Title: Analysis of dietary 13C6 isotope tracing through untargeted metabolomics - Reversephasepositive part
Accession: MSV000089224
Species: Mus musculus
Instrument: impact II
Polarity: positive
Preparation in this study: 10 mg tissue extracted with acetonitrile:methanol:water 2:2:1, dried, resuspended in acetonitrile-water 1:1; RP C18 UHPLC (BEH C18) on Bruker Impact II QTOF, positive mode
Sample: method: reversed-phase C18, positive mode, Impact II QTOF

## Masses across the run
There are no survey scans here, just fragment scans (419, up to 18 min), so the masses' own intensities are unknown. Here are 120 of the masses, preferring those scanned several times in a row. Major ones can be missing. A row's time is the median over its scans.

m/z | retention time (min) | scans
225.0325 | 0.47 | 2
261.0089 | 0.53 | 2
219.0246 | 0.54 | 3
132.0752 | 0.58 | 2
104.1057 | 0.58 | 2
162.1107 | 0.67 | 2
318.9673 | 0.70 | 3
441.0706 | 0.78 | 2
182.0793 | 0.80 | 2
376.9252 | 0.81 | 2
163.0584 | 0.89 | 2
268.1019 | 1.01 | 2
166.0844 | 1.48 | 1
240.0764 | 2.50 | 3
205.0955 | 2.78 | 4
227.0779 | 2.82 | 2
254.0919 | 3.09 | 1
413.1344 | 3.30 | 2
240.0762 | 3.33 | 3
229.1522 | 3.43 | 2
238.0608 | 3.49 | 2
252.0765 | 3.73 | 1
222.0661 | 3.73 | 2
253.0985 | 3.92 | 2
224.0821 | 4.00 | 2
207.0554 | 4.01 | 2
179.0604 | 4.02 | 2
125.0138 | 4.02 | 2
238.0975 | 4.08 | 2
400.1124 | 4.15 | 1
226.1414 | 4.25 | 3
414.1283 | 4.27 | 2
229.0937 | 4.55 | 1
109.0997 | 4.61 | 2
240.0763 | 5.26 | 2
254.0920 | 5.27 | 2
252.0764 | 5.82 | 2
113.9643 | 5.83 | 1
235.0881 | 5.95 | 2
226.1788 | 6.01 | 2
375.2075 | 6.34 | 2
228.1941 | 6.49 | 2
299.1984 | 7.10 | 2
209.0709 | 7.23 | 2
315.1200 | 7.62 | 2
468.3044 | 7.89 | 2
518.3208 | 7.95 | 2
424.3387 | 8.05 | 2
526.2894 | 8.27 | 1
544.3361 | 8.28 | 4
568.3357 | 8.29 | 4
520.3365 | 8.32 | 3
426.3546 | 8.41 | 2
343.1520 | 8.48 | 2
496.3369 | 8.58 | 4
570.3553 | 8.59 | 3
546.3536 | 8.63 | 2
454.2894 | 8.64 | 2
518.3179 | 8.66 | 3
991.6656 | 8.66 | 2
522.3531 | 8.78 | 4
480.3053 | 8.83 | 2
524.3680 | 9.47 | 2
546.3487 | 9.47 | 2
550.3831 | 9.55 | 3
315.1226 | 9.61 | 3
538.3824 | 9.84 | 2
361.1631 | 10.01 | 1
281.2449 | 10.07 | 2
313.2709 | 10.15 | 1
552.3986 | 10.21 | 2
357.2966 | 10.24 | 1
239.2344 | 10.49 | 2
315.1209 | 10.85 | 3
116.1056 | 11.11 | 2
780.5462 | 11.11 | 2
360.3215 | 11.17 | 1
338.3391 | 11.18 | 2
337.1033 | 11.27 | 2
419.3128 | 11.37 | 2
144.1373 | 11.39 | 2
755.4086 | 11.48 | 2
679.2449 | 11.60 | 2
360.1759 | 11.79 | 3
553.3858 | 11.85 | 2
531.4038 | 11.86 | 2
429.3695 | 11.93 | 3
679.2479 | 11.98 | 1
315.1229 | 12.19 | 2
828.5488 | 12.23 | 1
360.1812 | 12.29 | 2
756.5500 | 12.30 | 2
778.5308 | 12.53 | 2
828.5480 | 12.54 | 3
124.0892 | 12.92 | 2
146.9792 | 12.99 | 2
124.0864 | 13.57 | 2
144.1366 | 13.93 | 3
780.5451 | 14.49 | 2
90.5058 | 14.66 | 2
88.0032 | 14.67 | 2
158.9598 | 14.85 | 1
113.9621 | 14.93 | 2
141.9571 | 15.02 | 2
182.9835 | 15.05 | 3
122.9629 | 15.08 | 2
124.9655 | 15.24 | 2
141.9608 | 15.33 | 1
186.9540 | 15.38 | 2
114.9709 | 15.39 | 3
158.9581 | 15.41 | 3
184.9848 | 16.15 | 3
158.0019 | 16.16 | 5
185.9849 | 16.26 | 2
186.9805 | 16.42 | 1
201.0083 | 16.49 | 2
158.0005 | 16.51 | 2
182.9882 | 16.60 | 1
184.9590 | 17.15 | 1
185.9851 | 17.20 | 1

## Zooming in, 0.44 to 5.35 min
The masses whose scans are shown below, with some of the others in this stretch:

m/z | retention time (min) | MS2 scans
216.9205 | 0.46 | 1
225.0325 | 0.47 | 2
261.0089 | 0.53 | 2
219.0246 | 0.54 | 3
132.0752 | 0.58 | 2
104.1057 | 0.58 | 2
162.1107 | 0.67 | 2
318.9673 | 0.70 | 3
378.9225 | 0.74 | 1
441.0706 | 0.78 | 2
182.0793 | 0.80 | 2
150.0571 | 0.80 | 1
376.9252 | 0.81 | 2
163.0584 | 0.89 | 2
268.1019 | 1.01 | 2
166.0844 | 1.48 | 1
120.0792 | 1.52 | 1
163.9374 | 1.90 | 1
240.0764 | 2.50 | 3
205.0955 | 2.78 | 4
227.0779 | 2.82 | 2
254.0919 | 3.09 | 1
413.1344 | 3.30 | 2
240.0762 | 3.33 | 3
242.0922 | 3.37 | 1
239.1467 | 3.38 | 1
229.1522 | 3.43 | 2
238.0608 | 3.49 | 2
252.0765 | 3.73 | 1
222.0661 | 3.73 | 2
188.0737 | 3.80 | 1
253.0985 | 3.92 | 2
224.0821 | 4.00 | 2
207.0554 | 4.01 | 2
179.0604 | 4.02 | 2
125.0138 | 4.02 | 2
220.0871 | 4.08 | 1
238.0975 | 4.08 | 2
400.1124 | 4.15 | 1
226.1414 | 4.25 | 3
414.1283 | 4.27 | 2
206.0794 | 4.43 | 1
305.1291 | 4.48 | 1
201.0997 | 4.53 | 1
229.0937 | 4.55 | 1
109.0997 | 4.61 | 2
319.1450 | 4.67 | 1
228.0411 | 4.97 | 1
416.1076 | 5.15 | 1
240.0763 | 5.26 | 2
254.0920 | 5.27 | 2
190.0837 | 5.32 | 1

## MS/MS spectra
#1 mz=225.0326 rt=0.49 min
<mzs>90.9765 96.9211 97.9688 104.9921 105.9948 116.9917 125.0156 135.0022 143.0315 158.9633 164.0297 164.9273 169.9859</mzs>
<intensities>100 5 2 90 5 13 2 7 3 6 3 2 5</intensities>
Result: Candidate ion formulas, none certain: C7H14O4PS+ 0.15.

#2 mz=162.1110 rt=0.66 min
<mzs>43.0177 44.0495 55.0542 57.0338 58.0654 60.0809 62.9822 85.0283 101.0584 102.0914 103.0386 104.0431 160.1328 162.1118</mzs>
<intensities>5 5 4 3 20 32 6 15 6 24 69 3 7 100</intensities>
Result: The ion is C7H16NO3+.
Peak formulas, by exact mass: m/z 162.1118 C7H16NO3+ precursor | m/z 103.0386 C4H7O3+ (loss of C3H9N) | m/z 102.0914 C5H12NO+ (loss of C2H4O2) | m/z 85.0283 C4H5O2+ | m/z 60.0809 C3H10N+ | m/z 58.0654 C3H8N+ | m/z 55.0542 C4H7+ | m/z 44.0495 C2H6N+ | m/z 43.0177 C2H3O+

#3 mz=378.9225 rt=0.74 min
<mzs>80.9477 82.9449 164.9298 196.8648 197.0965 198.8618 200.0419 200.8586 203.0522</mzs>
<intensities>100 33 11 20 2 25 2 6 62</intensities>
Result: Likely inorganic or metal-containing ion.

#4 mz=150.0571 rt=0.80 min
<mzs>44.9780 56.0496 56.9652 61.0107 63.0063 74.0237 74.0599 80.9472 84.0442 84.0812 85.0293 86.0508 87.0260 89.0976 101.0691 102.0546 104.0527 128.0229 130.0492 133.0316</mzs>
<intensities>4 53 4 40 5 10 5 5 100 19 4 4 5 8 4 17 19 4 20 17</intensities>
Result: The ion is C5H12NO2S+.
Peak formulas, by exact mass: m/z 133.0316 C5H9O2S+ (loss of NH3) | m/z 104.0527 C4H10NS+ (loss of CH2O2) | m/z 102.0546 C4H8NO2+ (loss of CH4S) | m/z 87.0260 C4H7S+ (loss of CH5NO2) | m/z 85.0293 C4H5O2+ | m/z 84.0812 C5H10N+ (loss of H2O2S) | m/z 84.0442 C4H6NO+ | m/z 74.0599 C3H8NO+ (loss of C2H4OS) | m/z 74.0237 C2H4NO2+ (loss of C3H8S) | m/z 61.0107 C2H5S+ (loss of C3H7NO2) | m/z 56.0496 C3H6N+ (loss of C2H6O2S)

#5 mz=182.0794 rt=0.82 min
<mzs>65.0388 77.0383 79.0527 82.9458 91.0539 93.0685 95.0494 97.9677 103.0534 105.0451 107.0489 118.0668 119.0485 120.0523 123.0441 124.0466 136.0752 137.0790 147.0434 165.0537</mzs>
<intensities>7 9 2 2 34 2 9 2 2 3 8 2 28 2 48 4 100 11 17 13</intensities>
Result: Neutral formula C9H11NO3 ([M+H]+); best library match Tyrosine, SMILES C(c1ccc(O)cc1)C(N)C(=O)O.
Peak formulas, by exact mass: m/z 165.0537 C9H9O3+ (loss of NH3) | m/z 147.0434 C9H7O2+ (loss of H2O + NH3) | m/z 136.0752 C8H10NO+ (loss of CH2O2) | m/z 123.0441 C7H7O2+ (loss of C2H5NO) | m/z 119.0485 C8H7O+ (loss of CH5NO2) | m/z 107.0489 C7H7O+ (loss of C2H5NO2) | m/z 103.0534 C8H7+ (loss of CH5NO3) | m/z 95.0494 C6H7O+ (loss of C3H5NO2) | m/z 91.0539 C7H7+ (loss of C2H5NO3) | m/z 77.0383 C6H5+ | m/z 65.0388 C5H5+

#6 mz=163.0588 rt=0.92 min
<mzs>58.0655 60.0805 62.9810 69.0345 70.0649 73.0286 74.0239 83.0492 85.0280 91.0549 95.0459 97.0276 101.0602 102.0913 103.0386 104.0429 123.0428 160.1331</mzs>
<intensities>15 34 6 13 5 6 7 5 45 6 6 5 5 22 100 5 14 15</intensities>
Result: The ion is C6H11O5+.
Peak formulas, by exact mass: m/z 103.0386 C4H7O3+ (loss of C2H4O2) | m/z 101.0602 C5H9O2+ (loss of CH2O3) | m/z 97.0276 C5H5O2+ | m/z 85.0280 C4H5O2+ (loss of C2H6O3) | m/z 83.0492 C5H7O+ (loss of CH4O4) | m/z 73.0286 C3H5O2+ (loss of C3H6O3)

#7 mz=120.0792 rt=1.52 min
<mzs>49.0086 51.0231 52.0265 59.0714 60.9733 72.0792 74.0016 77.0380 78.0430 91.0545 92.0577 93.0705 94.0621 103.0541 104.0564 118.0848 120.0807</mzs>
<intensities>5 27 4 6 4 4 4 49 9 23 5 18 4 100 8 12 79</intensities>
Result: The ion is C8H10N+. Possibly formed in the source.
Peak formulas, by exact mass: m/z 120.0807 C8H10N+ precursor | m/z 103.0541 C8H7+ (loss of NH3) | m/z 93.0705 C7H9+ (loss of HCN) | m/z 91.0545 C7H7+ (loss of CH3N) | m/z 77.0380 C6H5+ (loss of C2H5N) | m/z 51.0231 C4H3+ (loss of C4H7N)

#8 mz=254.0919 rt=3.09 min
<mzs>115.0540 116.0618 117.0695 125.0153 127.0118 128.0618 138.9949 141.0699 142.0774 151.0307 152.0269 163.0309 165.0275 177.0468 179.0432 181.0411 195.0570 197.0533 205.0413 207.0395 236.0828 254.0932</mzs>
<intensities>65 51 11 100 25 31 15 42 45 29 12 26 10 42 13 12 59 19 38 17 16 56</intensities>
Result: Likely formula C13H16ClNO2 ([M+H]+, ion C13H17ClNO2+).
Chance of each structure for C13H16ClNO2 [M+H]+: Cyclohexanone, 2-(2-chlorophenyl)-6-hydroxy-2-(methylamino), CNC1(c2ccccc2Cl)CCCC(O)C1=O (0.48) | CNC1(c2ccccc2Cl)CCC(O)CC1=O (0.06) | not listed (0.46)
Peak formulas, by exact mass: m/z 254.0932 C13H17ClNO2+ precursor | m/z 236.0828 C13H15ClNO+ (loss of H2O) | m/z 205.0413 C12H10ClO+ | m/z 195.0570 C11H12ClO+ (loss of C2H5NO) | m/z 181.0411 C10H10ClO+ (loss of C3H7NO) | m/z 177.0468 C11H10Cl+ (loss of C2H7NO2) | m/z 163.0309 C10H8Cl+ (loss of C3H9NO2) | m/z 152.0269 C8H7ClN+ | m/z 151.0307 C9H8Cl+ | m/z 142.0774 C11H10+• | m/z 141.0699 C11H9+ | m/z 138.9949 C7H4ClO+ | m/z 128.0618 C10H8+• | m/z 125.0153 C7H6Cl+ | m/z 117.0695 C9H9+ | m/z 116.0618 C9H8+• | m/z 115.0540 C9H7+

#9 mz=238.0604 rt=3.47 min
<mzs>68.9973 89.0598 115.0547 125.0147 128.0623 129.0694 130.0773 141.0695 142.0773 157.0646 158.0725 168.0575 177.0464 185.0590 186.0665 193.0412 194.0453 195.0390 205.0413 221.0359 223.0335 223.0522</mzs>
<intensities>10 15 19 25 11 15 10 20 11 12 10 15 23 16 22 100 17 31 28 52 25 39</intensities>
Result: Tentative composition C12H13ClNO2+.
Peak formulas, by exact mass: m/z 221.0359 C12H10ClO2+ (loss of NH3) | m/z 193.0412 C11H10ClO+ (loss of CH3NO) | m/z 186.0665 C12H10O2+• | m/z 185.0590 C9H12ClNO+• | m/z 177.0464 C11H10Cl+ (loss of CH3NO2) | m/z 168.0575 C9H11ClN+ (loss of C3H2O2) | m/z 157.0646 C11H9O+ (loss of CH4ClNO) | m/z 142.0773 C11H10+• | m/z 141.0695 C11H9+ (loss of CH4ClNO2) | m/z 129.0694 C10H9+ | m/z 128.0623 C10H8+• | m/z 125.0147 C7H6Cl+ | m/z 115.0547 C9H7+ | m/z 68.9973 C3HO2+

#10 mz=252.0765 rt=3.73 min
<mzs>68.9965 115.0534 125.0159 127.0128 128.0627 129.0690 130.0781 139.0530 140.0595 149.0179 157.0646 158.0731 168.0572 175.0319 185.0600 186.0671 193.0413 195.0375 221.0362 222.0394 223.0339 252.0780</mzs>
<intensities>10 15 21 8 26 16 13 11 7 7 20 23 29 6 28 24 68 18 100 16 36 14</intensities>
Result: Likely formula C13H14ClNO2 ([M+H]+, ion C13H15ClNO2+).
Peak formulas, by exact mass: m/z 252.0780 C13H15ClNO2+ precursor | m/z 221.0362 C12H10ClO2+ (loss of CH5N) | m/z 193.0413 C11H10ClO+ (loss of C2H5NO) | m/z 186.0671 C9H13ClNO+ (loss of C4H2O) | m/z 185.0600 C9H12ClNO+• | m/z 168.0572 C9H11ClN+ (loss of C4H4O2) | m/z 157.0646 C11H9O+ (loss of C2H6ClNO) | m/z 130.0781 C10H10+• | m/z 129.0690 C10H9+ | m/z 128.0627 C10H8+• | m/z 125.0159 C7H6Cl+ | m/z 115.0534 C9H7+ | m/z 68.9965 C3HO2+

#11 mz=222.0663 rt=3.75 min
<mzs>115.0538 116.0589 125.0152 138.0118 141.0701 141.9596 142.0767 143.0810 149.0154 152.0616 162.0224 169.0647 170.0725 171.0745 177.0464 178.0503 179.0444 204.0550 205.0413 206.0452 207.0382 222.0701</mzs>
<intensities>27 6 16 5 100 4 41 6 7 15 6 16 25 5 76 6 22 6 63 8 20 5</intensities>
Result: Likely Dehydronorketamine, NC1(c2ccccc2Cl)CCC=CC1=O (C12H12ClNO, [M+H]+).
Chance of each structure for C12H12ClNO [M+H]+: Dehydronorketamine, NC1(c2ccccc2Cl)CCC=CC1=O (0.75) | not listed (0.25)
Peak formulas, by exact mass: m/z 222.0701 C12H13ClNO+ precursor | m/z 205.0413 C12H10ClO+ (loss of NH3) | m/z 177.0464 C11H10Cl+ (loss of CH3NO) | m/z 169.0647 C9H12ClN+• | m/z 152.0616 C12H8+• | m/z 149.0154 C9H6Cl+ (loss of C3H7NO) | m/z 142.0767 C11H10+• | m/z 141.0701 C11H9+ (loss of CH4ClNO) | m/z 125.0152 C7H6Cl+ chlorobenzyl | m/z 115.0538 C9H7+

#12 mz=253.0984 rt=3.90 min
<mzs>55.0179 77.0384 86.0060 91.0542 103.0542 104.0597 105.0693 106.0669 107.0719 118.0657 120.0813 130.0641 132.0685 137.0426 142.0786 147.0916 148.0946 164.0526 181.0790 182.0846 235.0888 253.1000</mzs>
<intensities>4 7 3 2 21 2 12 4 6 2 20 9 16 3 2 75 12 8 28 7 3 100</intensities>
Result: Likely formula C12H16N2O2S ([M+H]+, ion C12H17N2O2S+). Class: Benzene and substituted derivatives.
Chance of each structure for C12H16N2O2S [M+H]+: Cc1cccc(C)c1N=C(N)SCCC(=O)O (in silico) (0.17) | not listed (0.83)
Peak formulas, by exact mass: m/z 253.1000 C12H17N2O2S+ precursor | m/z 181.0790 C9H13N2S+ (loss of C3H4O2) | m/z 164.0526 C9H10NS+ (loss of C3H7NO2) | m/z 147.0916 C9H11N2+ | m/z 132.0685 C8H8N2+• | m/z 130.0641 C9H8N+ | m/z 120.0813 C8H10N+ | m/z 105.0693 C8H9+ | m/z 103.0542 C8H7+ | m/z 77.0384 C6H5+ | m/z 55.0179 C3H3O+

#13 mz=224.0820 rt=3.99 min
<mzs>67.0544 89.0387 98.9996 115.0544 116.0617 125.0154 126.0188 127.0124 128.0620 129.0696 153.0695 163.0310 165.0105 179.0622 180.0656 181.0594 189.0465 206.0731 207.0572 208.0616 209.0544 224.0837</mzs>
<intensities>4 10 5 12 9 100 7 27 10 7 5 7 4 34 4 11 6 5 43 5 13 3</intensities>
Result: The ion is C12H15ClNO+. Class: Benzene and substituted derivatives.
Peak formulas, by exact mass: m/z 224.0837 C12H15ClNO+ precursor | m/z 207.0572 C12H12ClO+ (loss of NH3) | m/z 206.0731 C12H13ClN+ (loss of H2O) | m/z 189.0465 C12H10Cl+ (loss of H2O + NH3) | m/z 179.0622 C11H12Cl+ (loss of CH3NO) | m/z 165.0105 C9H6ClO+ (loss of C3H9N) | m/z 163.0310 C10H8Cl+ (loss of C2H7NO) | m/z 129.0696 C10H9+ (loss of C2H6ClNO) | m/z 125.0154 C7H6Cl+ (loss of C5H9NO) | m/z 115.0544 C9H7+ | m/z 98.9996 C5H4Cl+ | m/z 89.0387 C7H5+

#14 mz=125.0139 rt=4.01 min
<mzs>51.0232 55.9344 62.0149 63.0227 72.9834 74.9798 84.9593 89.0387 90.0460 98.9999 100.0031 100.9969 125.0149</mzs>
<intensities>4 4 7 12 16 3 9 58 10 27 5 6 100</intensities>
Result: The ion is C7H6Cl+.
Peak formulas, by exact mass: m/z 125.0149 C7H6Cl+ precursor | m/z 98.9999 C5H4Cl+ (loss of C2H2) | m/z 90.0460 C7H6+• | m/z 89.0387 C7H5+ (loss of HCl) | m/z 72.9834 C3H2Cl+ (loss of C4H4) | m/z 63.0227 C5H3+ (loss of C2H3Cl) | m/z 51.0232 C4H3+ (loss of C3H3Cl)

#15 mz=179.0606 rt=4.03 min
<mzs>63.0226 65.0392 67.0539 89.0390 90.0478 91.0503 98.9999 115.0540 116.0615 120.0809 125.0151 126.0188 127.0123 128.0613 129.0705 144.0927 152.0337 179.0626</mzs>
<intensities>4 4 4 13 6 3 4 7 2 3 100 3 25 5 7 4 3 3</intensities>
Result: The ion is C11H12Cl+. Class: Benzene and substituted derivatives. Possibly formed in the source.
Peak formulas, by exact mass: m/z 179.0626 C11H12Cl+ precursor | m/z 129.0705 C10H9+ (loss of CH3Cl) | m/z 125.0151 C7H6Cl+ (loss of C4H6) | m/z 115.0540 C9H7+ (loss of C2H5Cl) | m/z 89.0390 C7H5+ (loss of C4H7Cl) | m/z 67.0539 C5H7+

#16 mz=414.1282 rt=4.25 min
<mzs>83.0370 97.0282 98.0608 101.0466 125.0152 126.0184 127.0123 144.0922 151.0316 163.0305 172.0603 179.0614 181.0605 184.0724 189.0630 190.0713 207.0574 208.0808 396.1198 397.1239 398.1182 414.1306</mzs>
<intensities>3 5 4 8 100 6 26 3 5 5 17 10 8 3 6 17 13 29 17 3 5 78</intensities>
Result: Likely formula C19H24ClNO7 ([M+H]+, ion C19H25ClNO7+).
Peak formulas, by exact mass: m/z 414.1306 C19H25ClNO7+ precursor | m/z 396.1198 C19H23ClNO6+ (loss of H2O) | m/z 208.0808 C7H14NO6+ | m/z 207.0574 C12H12ClO+ | m/z 190.0713 C7H12NO5+ | m/z 179.0614 C11H12Cl+ | m/z 172.0603 C7H10NO4+ | m/z 163.0305 C10H8Cl+ | m/z 151.0316 C9H8Cl+ | m/z 125.0152 C7H6Cl+ | m/z 98.0608 C5H8NO+ | m/z 97.0282 C5H5O2+

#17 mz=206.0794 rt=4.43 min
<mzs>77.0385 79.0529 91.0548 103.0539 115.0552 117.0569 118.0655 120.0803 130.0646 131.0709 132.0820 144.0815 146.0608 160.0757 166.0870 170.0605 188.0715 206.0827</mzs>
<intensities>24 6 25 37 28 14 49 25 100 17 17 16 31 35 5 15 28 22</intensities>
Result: Putatively Indolelactic acid (C11H11NO3, [M+H]+): O=C(O)C(O)Cc1c[nH]c2ccccc12 A positional isomer or stereoisomer could give the same spectrum.
Peak formulas, by exact mass: m/z 206.0827 C11H12NO3+ precursor | m/z 170.0605 C11H8NO+ (loss of 2 H2O) | m/z 160.0757 C10H10NO+ (loss of CH2O2) | m/z 146.0608 C9H8NO+ (loss of C2H4O2) | m/z 144.0815 C10H10N+ (loss of CH2O3) | m/z 130.0646 C9H8N+ indolylmethyl (quinolinium) | m/z 118.0655 C8H8N+ (loss of C3H4O3) | m/z 117.0569 C8H7N+• | m/z 103.0539 C8H7+ | m/z 91.0548 C7H7+

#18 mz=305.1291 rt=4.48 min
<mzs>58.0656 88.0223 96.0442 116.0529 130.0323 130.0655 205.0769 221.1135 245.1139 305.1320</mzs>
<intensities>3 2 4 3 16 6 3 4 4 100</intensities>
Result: Likely formula C16H20N2O2S ([M+H]+, ion C16H21N2O2S+).
Peak formulas, by exact mass: m/z 305.1320 C16H21N2O2S+ precursor | m/z 205.0769 C14H9N2+ | m/z 130.0655 C9H8N+ | m/z 130.0323 C5H8NOS+ | m/z 116.0529 C5H10NS+ | m/z 96.0442 C5H6NO+ | m/z 88.0223 C3H6NS+ | m/z 58.0656 C3H8N+

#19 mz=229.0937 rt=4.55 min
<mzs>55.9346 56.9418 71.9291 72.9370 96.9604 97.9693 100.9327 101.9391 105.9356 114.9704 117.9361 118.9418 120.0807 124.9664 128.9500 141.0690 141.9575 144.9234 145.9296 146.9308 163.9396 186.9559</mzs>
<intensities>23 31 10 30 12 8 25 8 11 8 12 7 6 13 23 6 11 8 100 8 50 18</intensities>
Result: By mass alone: 120.0807 C8H10N+.

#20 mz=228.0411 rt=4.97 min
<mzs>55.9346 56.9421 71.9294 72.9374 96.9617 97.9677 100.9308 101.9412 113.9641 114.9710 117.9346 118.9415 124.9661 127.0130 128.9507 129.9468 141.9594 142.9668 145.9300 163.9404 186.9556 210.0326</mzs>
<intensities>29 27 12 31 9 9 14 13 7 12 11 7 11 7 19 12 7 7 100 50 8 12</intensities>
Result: Likely inorganic or metal-containing ion.

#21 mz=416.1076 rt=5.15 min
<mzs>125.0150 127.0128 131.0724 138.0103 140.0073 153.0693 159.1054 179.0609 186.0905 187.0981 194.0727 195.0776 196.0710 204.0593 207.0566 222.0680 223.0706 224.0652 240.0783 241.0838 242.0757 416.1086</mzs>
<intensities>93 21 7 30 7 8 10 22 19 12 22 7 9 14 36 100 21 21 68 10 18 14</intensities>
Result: Likely formula C18H22ClNO8 ([M+H]+, ion C18H23ClNO8+).
Chance of each structure for C18H22ClNO8 [M+H]+: O=C(O)C1OC(ONC2(c3ccccc3Cl)CCCCC2=O)C(O)C(O)C1O (in silico) (0.22) | not listed (0.78)
Peak formulas, by exact mass: m/z 416.1086 C18H23ClNO8+ precursor | m/z 240.0783 C12H15ClNO2+ | m/z 222.0680 C12H13ClNO+ | m/z 207.0566 C12H12ClO+ | m/z 194.0727 C11H13ClN+ | m/z 187.0981 C12H13NO+• | m/z 186.0905 C12H12NO+ | m/z 153.0693 C12H9+ | m/z 138.0103 C7H5ClN+ | m/z 125.0150 C7H6Cl+

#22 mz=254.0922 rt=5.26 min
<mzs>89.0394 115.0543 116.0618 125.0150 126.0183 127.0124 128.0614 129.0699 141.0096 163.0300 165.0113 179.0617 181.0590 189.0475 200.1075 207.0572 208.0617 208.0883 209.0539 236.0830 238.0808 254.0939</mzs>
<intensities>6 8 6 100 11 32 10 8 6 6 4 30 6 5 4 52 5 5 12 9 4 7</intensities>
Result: The ion is C13H17ClNO2+. Class: Benzene and substituted derivatives.
Peak formulas, by exact mass: m/z 254.0939 C13H17ClNO2+ precursor | m/z 236.0830 C13H15ClNO+ (loss of H2O) | m/z 208.0883 C12H15ClN+ (loss of CH2O2) | m/z 207.0572 C12H12ClO+ (loss of CH5NO) | m/z 200.1075 C13H14NO+ | m/z 179.0617 C11H12Cl+ (loss of C2H5NO2) | m/z 163.0300 C10H8Cl+ (loss of C3H9NO2) | m/z 141.0096 C7H6ClO+ | m/z 129.0699 C10H9+ | m/z 125.0150 C7H6Cl+ | m/z 115.0543 C9H7+ | m/z 89.0394 C7H5+

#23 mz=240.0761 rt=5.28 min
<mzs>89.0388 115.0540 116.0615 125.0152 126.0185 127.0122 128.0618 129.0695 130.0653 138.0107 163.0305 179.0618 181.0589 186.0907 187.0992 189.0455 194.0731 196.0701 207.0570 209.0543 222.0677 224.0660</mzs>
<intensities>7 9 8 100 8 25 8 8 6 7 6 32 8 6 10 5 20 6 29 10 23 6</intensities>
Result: Likely formula C12H14ClNO2 ([M+H]+, ion C12H15ClNO2+). Class: Benzene and substituted derivatives.
Chance of each structure for C12H14ClNO2 [M+H]+: O=C1CCCCC1(NO)c1ccccc1Cl (in silico) (0.17) | 1-(2-chlorophenyl)-N-hydroxycyclopentane-1-carboxamide, O=C(NO)C1(c2ccccc2Cl)CCCC1 (0.06) | Hydroxynorketamine, NC1(c2ccccc2Cl)CCCC(O)C1=O (0.05) | not listed (0.72)
Peak formulas, by exact mass: m/z 222.0677 C12H13ClNO+ (loss of H2O) | m/z 194.0731 C11H13ClN+ (loss of CH2O2) | m/z 187.0992 C12H13NO+• | m/z 186.0907 C12H12NO+ | m/z 179.0618 C11H12Cl+ (loss of CH3NO2) | m/z 163.0305 C10H8Cl+ (loss of C2H7NO2) | m/z 138.0107 C7H5ClN+ | m/z 130.0653 C9H8N+ | m/z 129.0695 C10H9+ | m/z 125.0152 C7H6Cl+ | m/z 115.0540 C9H7+ | m/z 89.0388 C7H5+

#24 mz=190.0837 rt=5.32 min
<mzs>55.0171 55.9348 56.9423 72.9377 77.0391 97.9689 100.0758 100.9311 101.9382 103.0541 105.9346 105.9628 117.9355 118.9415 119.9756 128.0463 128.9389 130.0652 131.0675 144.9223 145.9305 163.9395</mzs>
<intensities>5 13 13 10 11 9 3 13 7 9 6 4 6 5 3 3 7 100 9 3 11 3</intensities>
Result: Likely formula C11H11NO2 ([M+H]+, ion C11H12NO2+).
Peak formulas, by exact mass: m/z 130.0652 C9H8N+ (loss of C2H4O2) | m/z 103.0541 C8H7+ (loss of C3H5NO2) | m/z 77.0391 C6H5+ | m/z 55.0171 C3H3O+

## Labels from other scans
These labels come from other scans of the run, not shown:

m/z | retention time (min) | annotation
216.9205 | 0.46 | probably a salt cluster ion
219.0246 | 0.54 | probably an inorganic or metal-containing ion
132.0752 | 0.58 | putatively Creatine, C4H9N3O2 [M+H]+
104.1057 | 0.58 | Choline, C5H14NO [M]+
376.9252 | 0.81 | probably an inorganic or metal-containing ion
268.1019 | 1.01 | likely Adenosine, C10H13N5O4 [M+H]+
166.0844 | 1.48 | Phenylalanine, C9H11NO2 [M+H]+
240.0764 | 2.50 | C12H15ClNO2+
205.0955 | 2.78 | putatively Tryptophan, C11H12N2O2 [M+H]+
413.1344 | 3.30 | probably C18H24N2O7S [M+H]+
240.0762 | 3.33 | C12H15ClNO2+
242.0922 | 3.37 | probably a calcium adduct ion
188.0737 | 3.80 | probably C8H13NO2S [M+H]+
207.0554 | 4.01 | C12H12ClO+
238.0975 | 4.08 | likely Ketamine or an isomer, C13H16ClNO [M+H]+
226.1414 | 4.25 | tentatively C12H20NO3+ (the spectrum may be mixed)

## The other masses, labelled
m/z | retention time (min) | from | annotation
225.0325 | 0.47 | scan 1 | not assigned
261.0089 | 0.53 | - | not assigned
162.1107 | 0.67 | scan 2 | C7H16NO3+
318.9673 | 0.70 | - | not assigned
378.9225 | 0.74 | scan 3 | probably an inorganic or metal-containing ion
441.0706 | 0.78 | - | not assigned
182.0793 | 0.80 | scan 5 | putatively Tyrosine, C9H11NO3 [M+H]+
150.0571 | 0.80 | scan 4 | C5H12NO2S+
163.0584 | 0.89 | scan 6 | C6H11O5+
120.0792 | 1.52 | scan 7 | C8H10N+
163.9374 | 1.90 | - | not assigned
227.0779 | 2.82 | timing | probably [M+Na]+ of the molecule that gives 205.0955 (putatively Tryptophan)
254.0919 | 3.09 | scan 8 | probably C13H16ClNO2 [M+H]+
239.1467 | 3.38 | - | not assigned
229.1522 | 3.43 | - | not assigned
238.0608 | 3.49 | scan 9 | tentatively C12H13ClNO2+
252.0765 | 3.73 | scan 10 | probably C13H14ClNO2 [M+H]+
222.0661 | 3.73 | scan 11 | likely Dehydronorketamine, C12H12ClNO [M+H]+
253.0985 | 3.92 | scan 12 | probably C12H16N2O2S [M+H]+
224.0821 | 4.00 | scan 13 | C12H15ClNO+
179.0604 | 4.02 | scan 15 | C11H12Cl+
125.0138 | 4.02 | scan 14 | C7H6Cl+
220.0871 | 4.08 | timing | probably [M+H-H2O]+ of the molecule that gives 238.0975 (likely Ketamine or an isomer)
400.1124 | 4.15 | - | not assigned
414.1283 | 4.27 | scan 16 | probably C19H24ClNO7 [M+H]+
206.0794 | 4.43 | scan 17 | putatively Indolelactic acid, C11H11NO3 [M+H]+
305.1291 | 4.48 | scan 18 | probably C16H20N2O2S [M+H]+
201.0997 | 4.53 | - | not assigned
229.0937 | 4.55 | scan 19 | not assigned
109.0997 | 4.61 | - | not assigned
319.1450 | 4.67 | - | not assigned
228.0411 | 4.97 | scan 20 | probably an inorganic or metal-containing ion
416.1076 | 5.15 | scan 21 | probably C18H22ClNO8 [M+H]+
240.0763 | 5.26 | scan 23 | probably C12H14ClNO2 [M+H]+
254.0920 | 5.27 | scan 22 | C13H17ClNO2+
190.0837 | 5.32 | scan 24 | probably C11H11NO2 [M+H]+

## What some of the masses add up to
- At 2.78 min, 2 masses probably come from one molecule, putatively Tryptophan (C11H12N2O2): 205.0955 [M+H]+ and 227.0779 [M+Na]+.
- At 4.08 min, 2 masses probably come from one molecule, likely Ketamine or an isomer (C13H16ClNO): 238.0975 [M+H]+ and 220.0871 [M+H-H2O]+.